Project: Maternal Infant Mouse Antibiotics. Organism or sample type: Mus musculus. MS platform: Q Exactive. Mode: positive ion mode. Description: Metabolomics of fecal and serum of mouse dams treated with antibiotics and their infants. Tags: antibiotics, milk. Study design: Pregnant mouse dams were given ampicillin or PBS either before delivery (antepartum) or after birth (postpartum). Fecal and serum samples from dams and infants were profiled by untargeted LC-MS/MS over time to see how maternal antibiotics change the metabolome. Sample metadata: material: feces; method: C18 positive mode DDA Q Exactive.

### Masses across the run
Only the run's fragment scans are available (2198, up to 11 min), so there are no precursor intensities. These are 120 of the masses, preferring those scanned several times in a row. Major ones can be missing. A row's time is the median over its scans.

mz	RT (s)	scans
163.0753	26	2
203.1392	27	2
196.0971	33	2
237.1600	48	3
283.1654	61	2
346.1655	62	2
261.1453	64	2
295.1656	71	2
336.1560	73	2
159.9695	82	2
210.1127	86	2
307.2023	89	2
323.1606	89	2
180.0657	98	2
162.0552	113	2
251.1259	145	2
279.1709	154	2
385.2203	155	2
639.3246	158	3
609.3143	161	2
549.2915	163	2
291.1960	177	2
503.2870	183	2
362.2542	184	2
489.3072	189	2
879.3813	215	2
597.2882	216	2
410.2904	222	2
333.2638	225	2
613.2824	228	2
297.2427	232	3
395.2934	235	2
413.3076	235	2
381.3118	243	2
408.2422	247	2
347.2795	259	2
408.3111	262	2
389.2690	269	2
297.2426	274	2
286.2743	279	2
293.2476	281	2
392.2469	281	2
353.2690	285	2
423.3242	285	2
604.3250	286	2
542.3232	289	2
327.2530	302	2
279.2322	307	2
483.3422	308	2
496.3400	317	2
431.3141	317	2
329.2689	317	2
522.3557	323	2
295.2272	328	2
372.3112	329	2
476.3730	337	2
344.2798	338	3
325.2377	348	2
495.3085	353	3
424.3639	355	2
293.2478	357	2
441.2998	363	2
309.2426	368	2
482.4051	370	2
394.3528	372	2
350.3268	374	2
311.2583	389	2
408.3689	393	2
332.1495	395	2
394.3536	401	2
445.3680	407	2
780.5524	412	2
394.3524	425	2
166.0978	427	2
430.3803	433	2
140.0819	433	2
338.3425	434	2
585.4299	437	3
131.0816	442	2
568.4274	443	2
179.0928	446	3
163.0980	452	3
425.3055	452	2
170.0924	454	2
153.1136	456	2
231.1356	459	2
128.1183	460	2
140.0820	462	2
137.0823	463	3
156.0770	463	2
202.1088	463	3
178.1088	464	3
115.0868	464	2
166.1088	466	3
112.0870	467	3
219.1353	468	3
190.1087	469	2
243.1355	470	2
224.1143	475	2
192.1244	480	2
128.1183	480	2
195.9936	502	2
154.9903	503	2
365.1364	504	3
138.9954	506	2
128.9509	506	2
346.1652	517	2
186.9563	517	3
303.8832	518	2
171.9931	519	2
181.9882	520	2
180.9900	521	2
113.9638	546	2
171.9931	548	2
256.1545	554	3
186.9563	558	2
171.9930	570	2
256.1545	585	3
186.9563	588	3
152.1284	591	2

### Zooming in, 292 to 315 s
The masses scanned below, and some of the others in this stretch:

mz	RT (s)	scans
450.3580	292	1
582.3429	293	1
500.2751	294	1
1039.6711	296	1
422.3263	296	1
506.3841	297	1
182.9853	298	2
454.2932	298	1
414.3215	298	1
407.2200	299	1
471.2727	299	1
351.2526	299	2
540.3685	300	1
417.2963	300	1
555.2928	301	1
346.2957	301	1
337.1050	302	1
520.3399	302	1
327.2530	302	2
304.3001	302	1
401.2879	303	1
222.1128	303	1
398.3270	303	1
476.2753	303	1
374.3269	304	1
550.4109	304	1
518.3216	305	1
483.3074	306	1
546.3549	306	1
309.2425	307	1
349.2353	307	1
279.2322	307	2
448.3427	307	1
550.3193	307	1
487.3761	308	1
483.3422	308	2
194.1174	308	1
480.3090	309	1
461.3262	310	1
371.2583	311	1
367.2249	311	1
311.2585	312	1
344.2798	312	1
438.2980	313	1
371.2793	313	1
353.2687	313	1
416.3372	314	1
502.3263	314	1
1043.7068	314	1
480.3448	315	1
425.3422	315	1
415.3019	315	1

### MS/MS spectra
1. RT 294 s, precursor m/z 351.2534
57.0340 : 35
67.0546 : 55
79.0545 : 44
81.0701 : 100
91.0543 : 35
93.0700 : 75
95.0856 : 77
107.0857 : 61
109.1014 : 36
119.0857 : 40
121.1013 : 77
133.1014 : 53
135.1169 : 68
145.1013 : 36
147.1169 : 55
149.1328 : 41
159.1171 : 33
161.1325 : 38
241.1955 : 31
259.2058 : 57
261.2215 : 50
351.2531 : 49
Ion formula C21H35O4+; adduct and structure open.
Assigned peaks:
- 57.0340 C3H5O+
- 67.0546 C5H7+
- 79.0545 C6H7+
- 81.0701 C6H9+
- 91.0543 C7H7+
- 93.0700 C7H9+
- 95.0856 C7H11+
- 107.0857 C8H11+
- 109.1014 C8H13+
- 119.0857 C9H11+
- 133.1014 C10H13+
- 135.1169 C10H15+
- 145.1013 C11H13+
- 147.1169 C11H15+
- 149.1328 C11H17+
- 159.1171 C12H15+ (C9H20O4 lost)
- 161.1325 C12H17+ (C9H18O4 lost)
- 241.1955 C18H25+
- 259.2058 C18H27O+ (C3H8O3 lost)
- 261.2215 C18H29O+ (C3H6O3 lost)
- 351.2531 C21H35O4+ precursor

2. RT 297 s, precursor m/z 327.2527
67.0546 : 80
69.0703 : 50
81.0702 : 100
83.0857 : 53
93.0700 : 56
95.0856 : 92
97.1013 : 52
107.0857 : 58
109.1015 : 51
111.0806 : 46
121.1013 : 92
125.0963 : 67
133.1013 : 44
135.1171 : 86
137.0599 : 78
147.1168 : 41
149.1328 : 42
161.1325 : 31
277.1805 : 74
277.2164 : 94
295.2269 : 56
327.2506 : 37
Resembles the [M+H-H2O]+ spectrum of FA 18:1;O methyl ester (m/z 295.2632); the precursor differs by +O2. Ion formula C19H35O4+. The scaffold is a hypothesis.
Assigned peaks:
- 67.0546 C5H7+
- 69.0703 C5H9+
- 81.0702 C6H9+
- 83.0857 C6H11+
- 93.0700 C7H9+
- 95.0856 C7H11+
- 97.1013 C7H13+
- 107.0857 C8H11+
- 109.1015 C8H13+
- 111.0806 C7H11O+
- 125.0963 C8H13O+
- 133.1013 C10H13+
- 135.1171 C10H15+ (C9H20O4 lost)
- 137.0599 C8H9O2+
- 147.1168 C11H15+
- 149.1328 C11H17+ (C8H18O4 lost)
- 161.1325 C12H17+
- 277.2164 C18H29O2+
- 295.2269 C18H31O3+ (CH4O lost)
- 327.2506 C19H35O4+ precursor

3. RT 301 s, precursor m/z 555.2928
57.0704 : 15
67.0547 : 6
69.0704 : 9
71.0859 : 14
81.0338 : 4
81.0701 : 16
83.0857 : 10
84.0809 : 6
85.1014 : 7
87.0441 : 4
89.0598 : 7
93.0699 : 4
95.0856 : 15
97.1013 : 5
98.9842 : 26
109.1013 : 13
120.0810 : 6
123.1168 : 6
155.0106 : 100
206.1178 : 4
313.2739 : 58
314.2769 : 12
Probably LPI 16:0, C25H49O12P, as [M+H-H2O]+.
Assigned peaks:
- 57.0704 C4H9+
- 67.0547 C5H7+
- 69.0704 C5H9+
- 71.0859 C5H11+
- 81.0338 C5H5O+
- 81.0701 C6H9+
- 83.0857 C6H11+
- 85.1014 C6H13+
- 87.0441 C4H7O2+
- 89.0598 C4H9O2+
- 93.0699 C7H9+
- 95.0856 C7H11+
- 97.1013 C7H13+
- 98.9842 H4O4P+
- 109.1013 C8H13+
- 123.1168 C9H15+
- 155.0106 C3H8O5P+
- 313.2739 C19H37O3+

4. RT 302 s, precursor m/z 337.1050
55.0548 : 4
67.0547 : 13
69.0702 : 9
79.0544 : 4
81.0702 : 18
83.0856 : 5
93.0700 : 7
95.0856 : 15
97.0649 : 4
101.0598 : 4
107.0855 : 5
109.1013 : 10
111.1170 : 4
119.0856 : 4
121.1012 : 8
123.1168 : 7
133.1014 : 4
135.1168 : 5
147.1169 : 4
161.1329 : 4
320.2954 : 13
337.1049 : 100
Low-mass fragments fit 147.1169 C11H15+, 135.1168 C10H15+, 133.1014 C10H13+, 123.1168 C9H15+, 119.0856 C9H11+, 111.1170 C8H15+, 109.1013 C8H13+, 107.0855 C8H11+, 101.0598 C5H9O2+, 97.0649 C6H9O+, 95.0856 C7H11+, 93.0700 C7H9+, 83.0856 C6H11+, 81.0702 C6H9+, 79.0544 C6H7+, 69.0702 C5H9+, 67.0547 C5H7+, 55.0548 C4H7+. No confident formula. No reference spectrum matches.

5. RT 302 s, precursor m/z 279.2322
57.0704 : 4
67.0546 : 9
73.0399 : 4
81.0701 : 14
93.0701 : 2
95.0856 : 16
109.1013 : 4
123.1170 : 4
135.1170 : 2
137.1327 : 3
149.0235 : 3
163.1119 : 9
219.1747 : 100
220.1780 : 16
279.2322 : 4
Ion formula C18H31O2+; adduct and structure open.
Assigned peaks:
- 57.0704 C4H9+
- 67.0546 C5H7+
- 81.0701 C6H9+ (C12H22O2 lost)
- 95.0856 C7H11+ (C11H20O2 lost)
- 109.1013 C8H13+ (C10H18O2 lost)
- 163.1119 C11H15O+ (C7H16O lost)
- 219.1747 C15H23O+ (C3H8O lost)
- 279.2322 C18H31O2+ precursor

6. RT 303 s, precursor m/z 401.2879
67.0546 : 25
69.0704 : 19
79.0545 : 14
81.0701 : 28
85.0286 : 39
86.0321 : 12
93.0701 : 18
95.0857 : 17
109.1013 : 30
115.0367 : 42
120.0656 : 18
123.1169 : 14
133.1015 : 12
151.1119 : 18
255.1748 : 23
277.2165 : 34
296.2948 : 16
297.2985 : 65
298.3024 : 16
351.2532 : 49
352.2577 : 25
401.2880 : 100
Tentative composition C20H42NaO6+.
Assigned peaks:
- 67.0546 C5H7+
- 69.0704 C5H9+
- 79.0545 C6H7+
- 81.0701 C6H9+
- 85.0286 C4H5O2+
- 93.0701 C7H9+
- 95.0857 C7H11+
- 109.1013 C8H13+
- 115.0367 C3H8NaO3+
- 123.1169 C9H15+
- 133.1015 C10H13+
- 151.1119 C10H15O+
- 277.2165 C18H29O2+
- 401.2880 C20H42NaO6+ precursor

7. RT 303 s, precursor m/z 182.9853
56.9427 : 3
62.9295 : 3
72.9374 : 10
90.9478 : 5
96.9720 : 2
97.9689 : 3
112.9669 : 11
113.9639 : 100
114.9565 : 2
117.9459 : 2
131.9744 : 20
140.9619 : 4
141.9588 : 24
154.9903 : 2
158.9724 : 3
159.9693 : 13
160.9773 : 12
Reads as inorganic or metal-containing ion.

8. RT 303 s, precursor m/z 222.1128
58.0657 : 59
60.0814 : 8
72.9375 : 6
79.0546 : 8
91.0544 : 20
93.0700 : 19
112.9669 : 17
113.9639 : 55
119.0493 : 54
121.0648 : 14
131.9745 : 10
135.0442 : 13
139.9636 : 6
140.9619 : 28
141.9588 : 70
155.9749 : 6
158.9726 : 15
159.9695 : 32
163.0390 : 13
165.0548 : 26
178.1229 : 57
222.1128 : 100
Tentative composition C12H16NO3+.
Assigned peaks:
- 58.0657 C3H8N+ (C9H8O3 lost)
- 60.0814 C3H10N+ (C9H6O3 lost)
- 79.0546 C6H7+ (C6H9NO3 lost)
- 91.0544 C7H7+ (C5H9NO3 lost)
- 93.0700 C7H9+ (C5H7NO3 lost)
- 119.0493 C8H7O+ (C4H9NO2 lost)
- 121.0648 C8H9O+ (C4H7NO2 lost)
- 135.0442 C8H7O2+ (C4H9NO lost)
- 163.0390 C9H7O3+ (C3H9N lost)
- 165.0548 C9H9O3+ (C3H7N lost)
- 178.1229 C11H16NO+ (CO2 lost)
- 222.1128 C12H16NO3+ precursor

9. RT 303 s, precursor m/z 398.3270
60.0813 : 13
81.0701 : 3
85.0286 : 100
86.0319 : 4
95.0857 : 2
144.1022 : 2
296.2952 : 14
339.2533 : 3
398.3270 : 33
Level 3: CAR 16:1 | C23H43NO4 | [M+H]+.
Assigned peaks:
- 60.0813 C3H10N+
- 85.0286 C4H5O2+
- 296.2952 C19H38NO+ (C4H6O3 lost)
- 398.3270 C23H44NO4+ precursor

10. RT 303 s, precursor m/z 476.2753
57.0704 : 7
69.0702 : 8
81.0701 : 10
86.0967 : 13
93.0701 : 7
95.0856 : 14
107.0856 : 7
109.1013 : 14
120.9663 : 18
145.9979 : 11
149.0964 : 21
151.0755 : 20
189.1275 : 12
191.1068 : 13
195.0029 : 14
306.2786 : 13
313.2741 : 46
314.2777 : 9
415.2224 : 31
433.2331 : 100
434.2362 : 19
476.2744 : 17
C21H44NO7P, [M+Na]+: LPE 16:0 or an isomer (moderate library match). Compound class: lysophosphatidylethanolamine.
Assigned peaks:
- 57.0704 C4H9+
- 69.0702 C5H9+
- 81.0701 C6H9+
- 95.0856 C7H11+
- 109.1013 C8H13+
- 145.9979 C2H6NNaO3P+
- 195.0029 C3H9NaO6P+
- 313.2741 C19H37O3+ (C2H7NNaO4P lost)
- 415.2224 C19H37NaO6P+ (C2H7NO lost)
- 433.2331 C19H39NaO7P+ (C2H5N lost)
- 476.2744 C21H44NNaO7P+ precursor

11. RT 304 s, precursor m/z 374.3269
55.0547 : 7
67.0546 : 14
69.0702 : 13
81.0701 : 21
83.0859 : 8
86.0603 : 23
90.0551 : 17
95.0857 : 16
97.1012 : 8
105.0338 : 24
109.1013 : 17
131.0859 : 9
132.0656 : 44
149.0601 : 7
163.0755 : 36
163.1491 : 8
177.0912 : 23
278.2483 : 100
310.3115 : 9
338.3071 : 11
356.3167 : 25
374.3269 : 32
C21H44NO4+; most likely C21H43NO4 as [M+H]+. No structure assigned. Likely class: Carboxylic acids and derivatives.
Structure candidates for C21H43NO4 [M+H]+, most likely first:
- 12% CCCCCCCCCCCCCCCC(O)C(CO)NC(C)C(=O)O (in silico)
- 3% CCCCCCCCCCCCCCCCC(O)CNC(CO)C(=O)O (in silico)
- 85% other
Assigned peaks:
- 55.0547 C4H7+
- 67.0546 C5H7+
- 69.0702 C5H9+
- 81.0701 C6H9+
- 83.0859 C6H11+
- 86.0603 C4H8NO+
- 90.0551 C3H8NO2+
- 95.0857 C7H11+
- 97.1012 C7H13+
- 105.0338 C7H5O+
- 109.1013 C8H13+
- 131.0859 C10H11+
- 132.0656 C5H10NO3+
- 163.1491 C12H19+
- 278.2483 C18H32NO+
- 310.3115 C20H40NO+ (CH2O2 + H2O lost)
- 356.3167 C21H42NO3+ (H2O lost)
- 374.3269 C21H44NO4+ precursor

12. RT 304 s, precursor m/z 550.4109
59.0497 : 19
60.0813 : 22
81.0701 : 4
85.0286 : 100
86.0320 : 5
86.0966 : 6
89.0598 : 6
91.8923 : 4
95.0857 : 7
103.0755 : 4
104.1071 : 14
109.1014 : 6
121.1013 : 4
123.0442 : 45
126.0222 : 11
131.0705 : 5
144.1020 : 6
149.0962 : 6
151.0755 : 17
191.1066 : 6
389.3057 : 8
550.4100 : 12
C32H56NO6+; most likely C32H55NO6 as [M+H]+. No structure assigned. A better scan would help confirm this.
Structure candidates for C32H55NO6 [M+H]+, most likely first:
- 20% C[N+](C)(C)CC(CC(=O)[O-])OC(=O)CCCCCCCCCCCCCCCCCCc1cc(O)cc(O)c1 (in silico)
- 80% other
Assigned peaks:
- 59.0497 C3H7O+
- 60.0813 C3H10N+
- 85.0286 C4H5O2+
- 86.0966 C5H12N+
- 95.0857 C7H11+
- 104.1071 C5H14NO+
- 109.1014 C8H13+
- 123.0442 C7H7O2+
- 131.0705 C6H11O3+
- 144.1020 C7H14NO2+
- 149.0962 C10H13O+
- 151.0755 C9H11O2+
- 191.1066 C12H15O2+
- 389.3057 C25H41O3+ (C7H15NO3 lost)
- 550.4100 C32H56NO6+ precursor

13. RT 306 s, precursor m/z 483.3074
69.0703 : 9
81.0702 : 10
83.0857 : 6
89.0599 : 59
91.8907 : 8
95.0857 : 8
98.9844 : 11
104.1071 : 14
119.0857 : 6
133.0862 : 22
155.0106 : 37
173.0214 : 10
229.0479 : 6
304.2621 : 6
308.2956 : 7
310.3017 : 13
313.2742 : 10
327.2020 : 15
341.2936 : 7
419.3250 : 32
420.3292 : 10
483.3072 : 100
Tentative composition C28H44NaO5+. A better scan would help confirm this.
Assigned peaks:
- 69.0703 C5H9+
- 81.0702 C6H9+
- 83.0857 C6H11+
- 95.0857 C7H11+
- 119.0857 C9H11+
- 173.0214 C8H6NaO3+
- 229.0479 C11H10NaO4+
- 313.2742 C19H37O3+ (C9H7NaO2 lost)
- 483.3072 C28H44NaO5+ precursor

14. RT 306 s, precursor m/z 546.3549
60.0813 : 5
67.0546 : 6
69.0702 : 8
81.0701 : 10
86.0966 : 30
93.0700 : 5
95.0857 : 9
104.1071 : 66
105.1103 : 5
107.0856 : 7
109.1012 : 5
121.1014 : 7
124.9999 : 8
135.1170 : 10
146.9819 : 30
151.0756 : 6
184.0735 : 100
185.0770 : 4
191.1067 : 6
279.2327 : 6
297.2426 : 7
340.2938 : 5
Ion formula C28H53NO7P+; adduct and structure open. Likely class: Glycerophospholipids.
Assigned peaks:
- 60.0813 C3H10N+
- 67.0546 C5H7+
- 69.0702 C5H9+
- 81.0701 C6H9+
- 86.0966 C5H12N+
- 93.0700 C7H9+
- 95.0857 C7H11+
- 104.1071 C5H14NO+
- 107.0856 C8H11+
- 109.1012 C8H13+
- 124.9999 C2H6O4P+
- 135.1170 C10H15+
- 151.0756 C9H11O2+
- 184.0735 C5H15NO4P+
- 191.1067 C12H15O2+
- 279.2327 C18H31O2+
- 297.2426 C18H33O3+

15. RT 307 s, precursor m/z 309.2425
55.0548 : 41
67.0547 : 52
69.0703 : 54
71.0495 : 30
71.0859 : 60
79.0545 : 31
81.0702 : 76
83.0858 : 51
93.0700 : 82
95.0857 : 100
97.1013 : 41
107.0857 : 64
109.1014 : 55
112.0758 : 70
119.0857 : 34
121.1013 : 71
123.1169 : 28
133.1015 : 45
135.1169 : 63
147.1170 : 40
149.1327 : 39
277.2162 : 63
Ion formula C19H33O3+; adduct and structure open.
Assigned peaks:
- 55.0548 C4H7+
- 67.0547 C5H7+
- 69.0703 C5H9+
- 71.0495 C4H7O+
- 71.0859 C5H11+
- 79.0545 C6H7+
- 81.0702 C6H9+
- 83.0858 C6H11+
- 93.0700 C7H9+
- 95.0857 C7H11+
- 97.1013 C7H13+
- 107.0857 C8H11+
- 109.1014 C8H13+
- 119.0857 C9H11+ (C10H22O3 lost)
- 123.1169 C9H15+ (C10H18O3 lost)
- 133.1015 C10H13+ (C9H20O3 lost)
- 135.1169 C10H15+ (C9H18O3 lost)
- 147.1170 C11H15+ (C8H18O3 lost)
- 149.1327 C11H17+ (C8H16O3 lost)
- 277.2162 C18H29O2+ (CH4O lost)

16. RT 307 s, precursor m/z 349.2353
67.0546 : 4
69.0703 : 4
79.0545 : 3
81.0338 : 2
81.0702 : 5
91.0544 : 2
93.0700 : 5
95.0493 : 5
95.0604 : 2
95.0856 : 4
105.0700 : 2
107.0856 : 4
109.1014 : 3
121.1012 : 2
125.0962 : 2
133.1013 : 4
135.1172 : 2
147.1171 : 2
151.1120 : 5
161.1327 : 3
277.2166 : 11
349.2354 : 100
C19H34NaO4+; most likely C19H34O4 as [M+Na]+. No structure assigned. Another ion of the same compound would help confirm this.
Assigned peaks:
- 67.0546 C5H7+
- 69.0703 C5H9+
- 79.0545 C6H7+
- 81.0338 C5H5O+
- 81.0702 C6H9+
- 91.0544 C7H7+
- 93.0700 C7H9+
- 95.0493 C6H7O+
- 95.0856 C7H11+
- 105.0700 C8H9+
- 107.0856 C8H11+
- 109.1014 C8H13+
- 125.0962 C8H13O+
- 133.1013 C10H13+
- 135.1172 C10H15+
- 147.1171 C11H15+
- 151.1120 C10H15O+ (C9H19NaO3 lost)
- 161.1327 C12H17+
- 277.2166 C18H29O2+
- 349.2354 C19H34NaO4+ precursor

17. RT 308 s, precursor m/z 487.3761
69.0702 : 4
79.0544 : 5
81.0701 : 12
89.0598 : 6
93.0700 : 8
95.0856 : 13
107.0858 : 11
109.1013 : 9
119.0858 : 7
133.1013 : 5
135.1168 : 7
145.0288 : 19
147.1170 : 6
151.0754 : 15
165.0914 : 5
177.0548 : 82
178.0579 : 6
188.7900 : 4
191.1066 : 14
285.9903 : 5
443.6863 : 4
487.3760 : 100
Low-mass fragments fit 165.0914 C10H13O2+, 147.1170 C11H15+, 135.1168 C10H15+, 133.1013 C10H13+, 119.0858 C9H11+, 109.1013 C8H13+, 107.0858 C8H11+, 95.0856 C7H11+, 93.0700 C7H9+, 89.0598 C4H9O2+, 81.0701 C6H9+, 79.0544 C6H7+, 69.0702 C5H9+. Candidate ion formulas, none certain: C29H52NaO4+ 0.13. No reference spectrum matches.

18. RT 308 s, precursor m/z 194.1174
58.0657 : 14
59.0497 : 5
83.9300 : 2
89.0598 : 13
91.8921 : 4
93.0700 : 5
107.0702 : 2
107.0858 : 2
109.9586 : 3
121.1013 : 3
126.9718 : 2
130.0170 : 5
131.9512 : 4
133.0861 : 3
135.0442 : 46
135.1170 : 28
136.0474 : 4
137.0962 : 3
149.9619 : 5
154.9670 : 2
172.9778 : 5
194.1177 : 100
Tentative composition C11H16NO2+.
Assigned peaks:
- 58.0657 C3H8N+ (C8H8O2 lost)
- 59.0497 C3H7O+ (C8H9NO lost)
- 93.0700 C7H9+ (C4H7NO2 lost)
- 107.0858 C8H11+ (C3H5NO2 lost)
- 135.0442 C8H7O2+ (C3H9N lost)
- 135.1170 C10H15+ (CHNO2 lost)
- 137.0962 C9H13O+ (C2H3NO lost)
- 194.1177 C11H16NO2+ precursor

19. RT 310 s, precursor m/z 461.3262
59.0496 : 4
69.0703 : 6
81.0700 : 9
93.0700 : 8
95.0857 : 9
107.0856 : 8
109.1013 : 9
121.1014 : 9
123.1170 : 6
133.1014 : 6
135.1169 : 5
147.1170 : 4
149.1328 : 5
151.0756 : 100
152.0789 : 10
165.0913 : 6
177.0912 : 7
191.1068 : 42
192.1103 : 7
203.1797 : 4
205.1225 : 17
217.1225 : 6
Ion formula C28H45O5+; adduct and structure open. Likely class: Prenol lipids.
Assigned peaks:
- 59.0496 C3H7O+
- 69.0703 C5H9+
- 81.0700 C6H9+
- 93.0700 C7H9+
- 95.0857 C7H11+
- 107.0856 C8H11+
- 109.1013 C8H13+
- 123.1170 C9H15+
- 133.1014 C10H13+
- 135.1169 C10H15+
- 147.1170 C11H15+
- 149.1328 C11H17+
- 151.0756 C9H11O2+
- 165.0913 C10H13O2+
- 177.0912 C11H13O2+
- 191.1068 C12H15O2+
- 203.1797 C15H23+
- 205.1225 C13H17O2+
- 217.1225 C14H17O2+

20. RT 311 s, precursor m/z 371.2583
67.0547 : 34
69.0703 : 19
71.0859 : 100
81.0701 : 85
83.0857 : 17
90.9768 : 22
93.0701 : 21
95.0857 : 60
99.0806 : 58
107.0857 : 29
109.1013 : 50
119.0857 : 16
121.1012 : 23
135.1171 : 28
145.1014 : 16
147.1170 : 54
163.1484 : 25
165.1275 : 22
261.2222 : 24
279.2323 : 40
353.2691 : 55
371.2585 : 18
Tentative composition C24H35O3+.
Assigned peaks:
- 67.0547 C5H7+
- 69.0703 C5H9+
- 71.0859 C5H11+
- 81.0701 C6H9+
- 83.0857 C6H11+
- 93.0701 C7H9+
- 95.0857 C7H11+
- 99.0806 C6H11O+
- 107.0857 C8H11+
- 109.1013 C8H13+
- 119.0857 C9H11+
- 135.1171 C10H15+
- 145.1014 C11H13+
- 147.1170 C11H15+
- 163.1484 C12H19+
- 165.1275 C11H17O+
- 261.2222 C18H29O+ (C6H6O2 lost)
- 279.2323 C18H31O2+ (C6H4O lost)
- 371.2585 C24H35O3+ precursor

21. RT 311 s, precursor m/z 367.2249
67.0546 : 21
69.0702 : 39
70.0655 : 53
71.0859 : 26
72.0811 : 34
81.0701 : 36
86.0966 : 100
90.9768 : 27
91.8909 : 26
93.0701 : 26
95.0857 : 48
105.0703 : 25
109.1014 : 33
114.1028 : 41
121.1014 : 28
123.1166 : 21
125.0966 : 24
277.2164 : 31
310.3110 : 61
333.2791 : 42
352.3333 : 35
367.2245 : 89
Low-mass fragments fit 125.0966 C8H13O+, 123.1166 C9H15+, 114.1028 C5H12N3+, 109.1014 C8H13+, 105.0703 C8H9+, 95.0857 C7H11+, 93.0701 C7H9+, 86.0966 C5H12N+, 81.0701 C6H9+, 72.0811 C4H10N+, 71.0859 C5H11+, 70.0655 C4H8N+, 69.0702 C5H9+, 67.0546 C5H7+. Often a marker: 86.0966 (leucine or isoleucine immonium), 70.0655 (proline immonium); isomers are possible. No confident formula. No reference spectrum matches.

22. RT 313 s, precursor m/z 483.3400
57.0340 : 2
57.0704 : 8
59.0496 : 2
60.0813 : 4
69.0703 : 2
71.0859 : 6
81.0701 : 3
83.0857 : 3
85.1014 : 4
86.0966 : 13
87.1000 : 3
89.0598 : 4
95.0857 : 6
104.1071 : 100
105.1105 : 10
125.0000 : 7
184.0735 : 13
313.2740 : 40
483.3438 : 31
Low-mass fragments fit 104.1071 C5H14NO+, 95.0857 C7H11+, 86.0966 C5H12N+, 71.0859 C5H11+, 57.0704 C4H9+. Often a marker: 104.1071 (choline); isomers are possible. No confident formula. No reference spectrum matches.

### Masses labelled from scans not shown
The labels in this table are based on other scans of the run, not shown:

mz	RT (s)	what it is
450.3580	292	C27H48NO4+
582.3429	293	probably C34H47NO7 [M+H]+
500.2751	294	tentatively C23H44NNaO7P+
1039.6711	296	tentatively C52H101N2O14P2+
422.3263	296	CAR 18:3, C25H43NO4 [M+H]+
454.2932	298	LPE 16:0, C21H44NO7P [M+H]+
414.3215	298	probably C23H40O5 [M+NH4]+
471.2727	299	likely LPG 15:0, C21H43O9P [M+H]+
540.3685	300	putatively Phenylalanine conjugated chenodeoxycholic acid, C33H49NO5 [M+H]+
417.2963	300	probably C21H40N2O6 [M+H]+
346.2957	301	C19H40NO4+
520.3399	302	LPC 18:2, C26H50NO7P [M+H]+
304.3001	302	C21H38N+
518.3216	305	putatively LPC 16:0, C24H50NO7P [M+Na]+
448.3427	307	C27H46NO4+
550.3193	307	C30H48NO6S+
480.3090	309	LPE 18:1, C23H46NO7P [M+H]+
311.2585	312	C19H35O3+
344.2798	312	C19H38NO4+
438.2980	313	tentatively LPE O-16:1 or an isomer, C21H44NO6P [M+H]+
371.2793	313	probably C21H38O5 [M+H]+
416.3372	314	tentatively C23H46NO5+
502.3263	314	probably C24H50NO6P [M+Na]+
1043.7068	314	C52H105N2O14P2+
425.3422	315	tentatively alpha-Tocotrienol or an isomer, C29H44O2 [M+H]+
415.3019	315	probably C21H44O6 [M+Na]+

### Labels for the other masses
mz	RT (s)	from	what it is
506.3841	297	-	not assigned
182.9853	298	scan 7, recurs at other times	probably an inorganic or metal-containing ion (perhaps background, or a peak's tail)
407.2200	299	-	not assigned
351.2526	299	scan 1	C21H35O4+
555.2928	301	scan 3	likely LPI 16:0, C25H49O12P [M+H-H2O]+
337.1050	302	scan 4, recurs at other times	not assigned (perhaps background, or a peak's tail)
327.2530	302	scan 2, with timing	probably [M+H]+ of the molecule that gives 349.2353 (C19H34O4)
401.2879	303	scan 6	tentatively C20H42NaO6+
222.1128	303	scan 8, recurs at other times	tentatively C12H16NO3+ (perhaps background, or a peak's tail)
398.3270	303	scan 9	CAR 16:1, C23H43NO4 [M+H]+
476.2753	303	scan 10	tentatively LPE 16:0 or an isomer, C21H44NO7P [M+Na]+
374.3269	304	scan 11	probably C21H43NO4 [M+H]+
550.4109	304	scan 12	probably C32H55NO6 [M+H]+
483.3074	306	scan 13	tentatively C28H44NaO5+
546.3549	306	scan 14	C28H53NO7P+
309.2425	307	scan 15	C19H33O3+
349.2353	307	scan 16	probably C19H34O4 [M+Na]+
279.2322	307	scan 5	C18H31O2+
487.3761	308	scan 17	not assigned
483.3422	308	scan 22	not assigned
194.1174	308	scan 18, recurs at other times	tentatively C11H16NO2+ (perhaps background, or a peak's tail)
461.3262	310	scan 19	C28H45O5+
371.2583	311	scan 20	tentatively C24H35O3+
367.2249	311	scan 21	not assigned
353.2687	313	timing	probably [M+H-H2O]+ of the molecule that gives 371.2793 (C21H38O5)
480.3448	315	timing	probably [M+H]+ of the molecule that gives 502.3263 (C24H50NO6P)

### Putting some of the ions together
- At 307 s, 2 masses probably come from one molecule, C19H34O4: 349.2353 [M+Na]+ and 327.2530 [M+H]+.
- At 313 s, 2 masses probably come from one molecule, C21H38O5: 371.2793 [M+H]+ and 353.2687 [M+H-H2O]+.
- At 314 s, 2 masses probably come from one molecule, C24H50NO6P: 502.3263 [M+Na]+ and 480.3448 [M+H]+.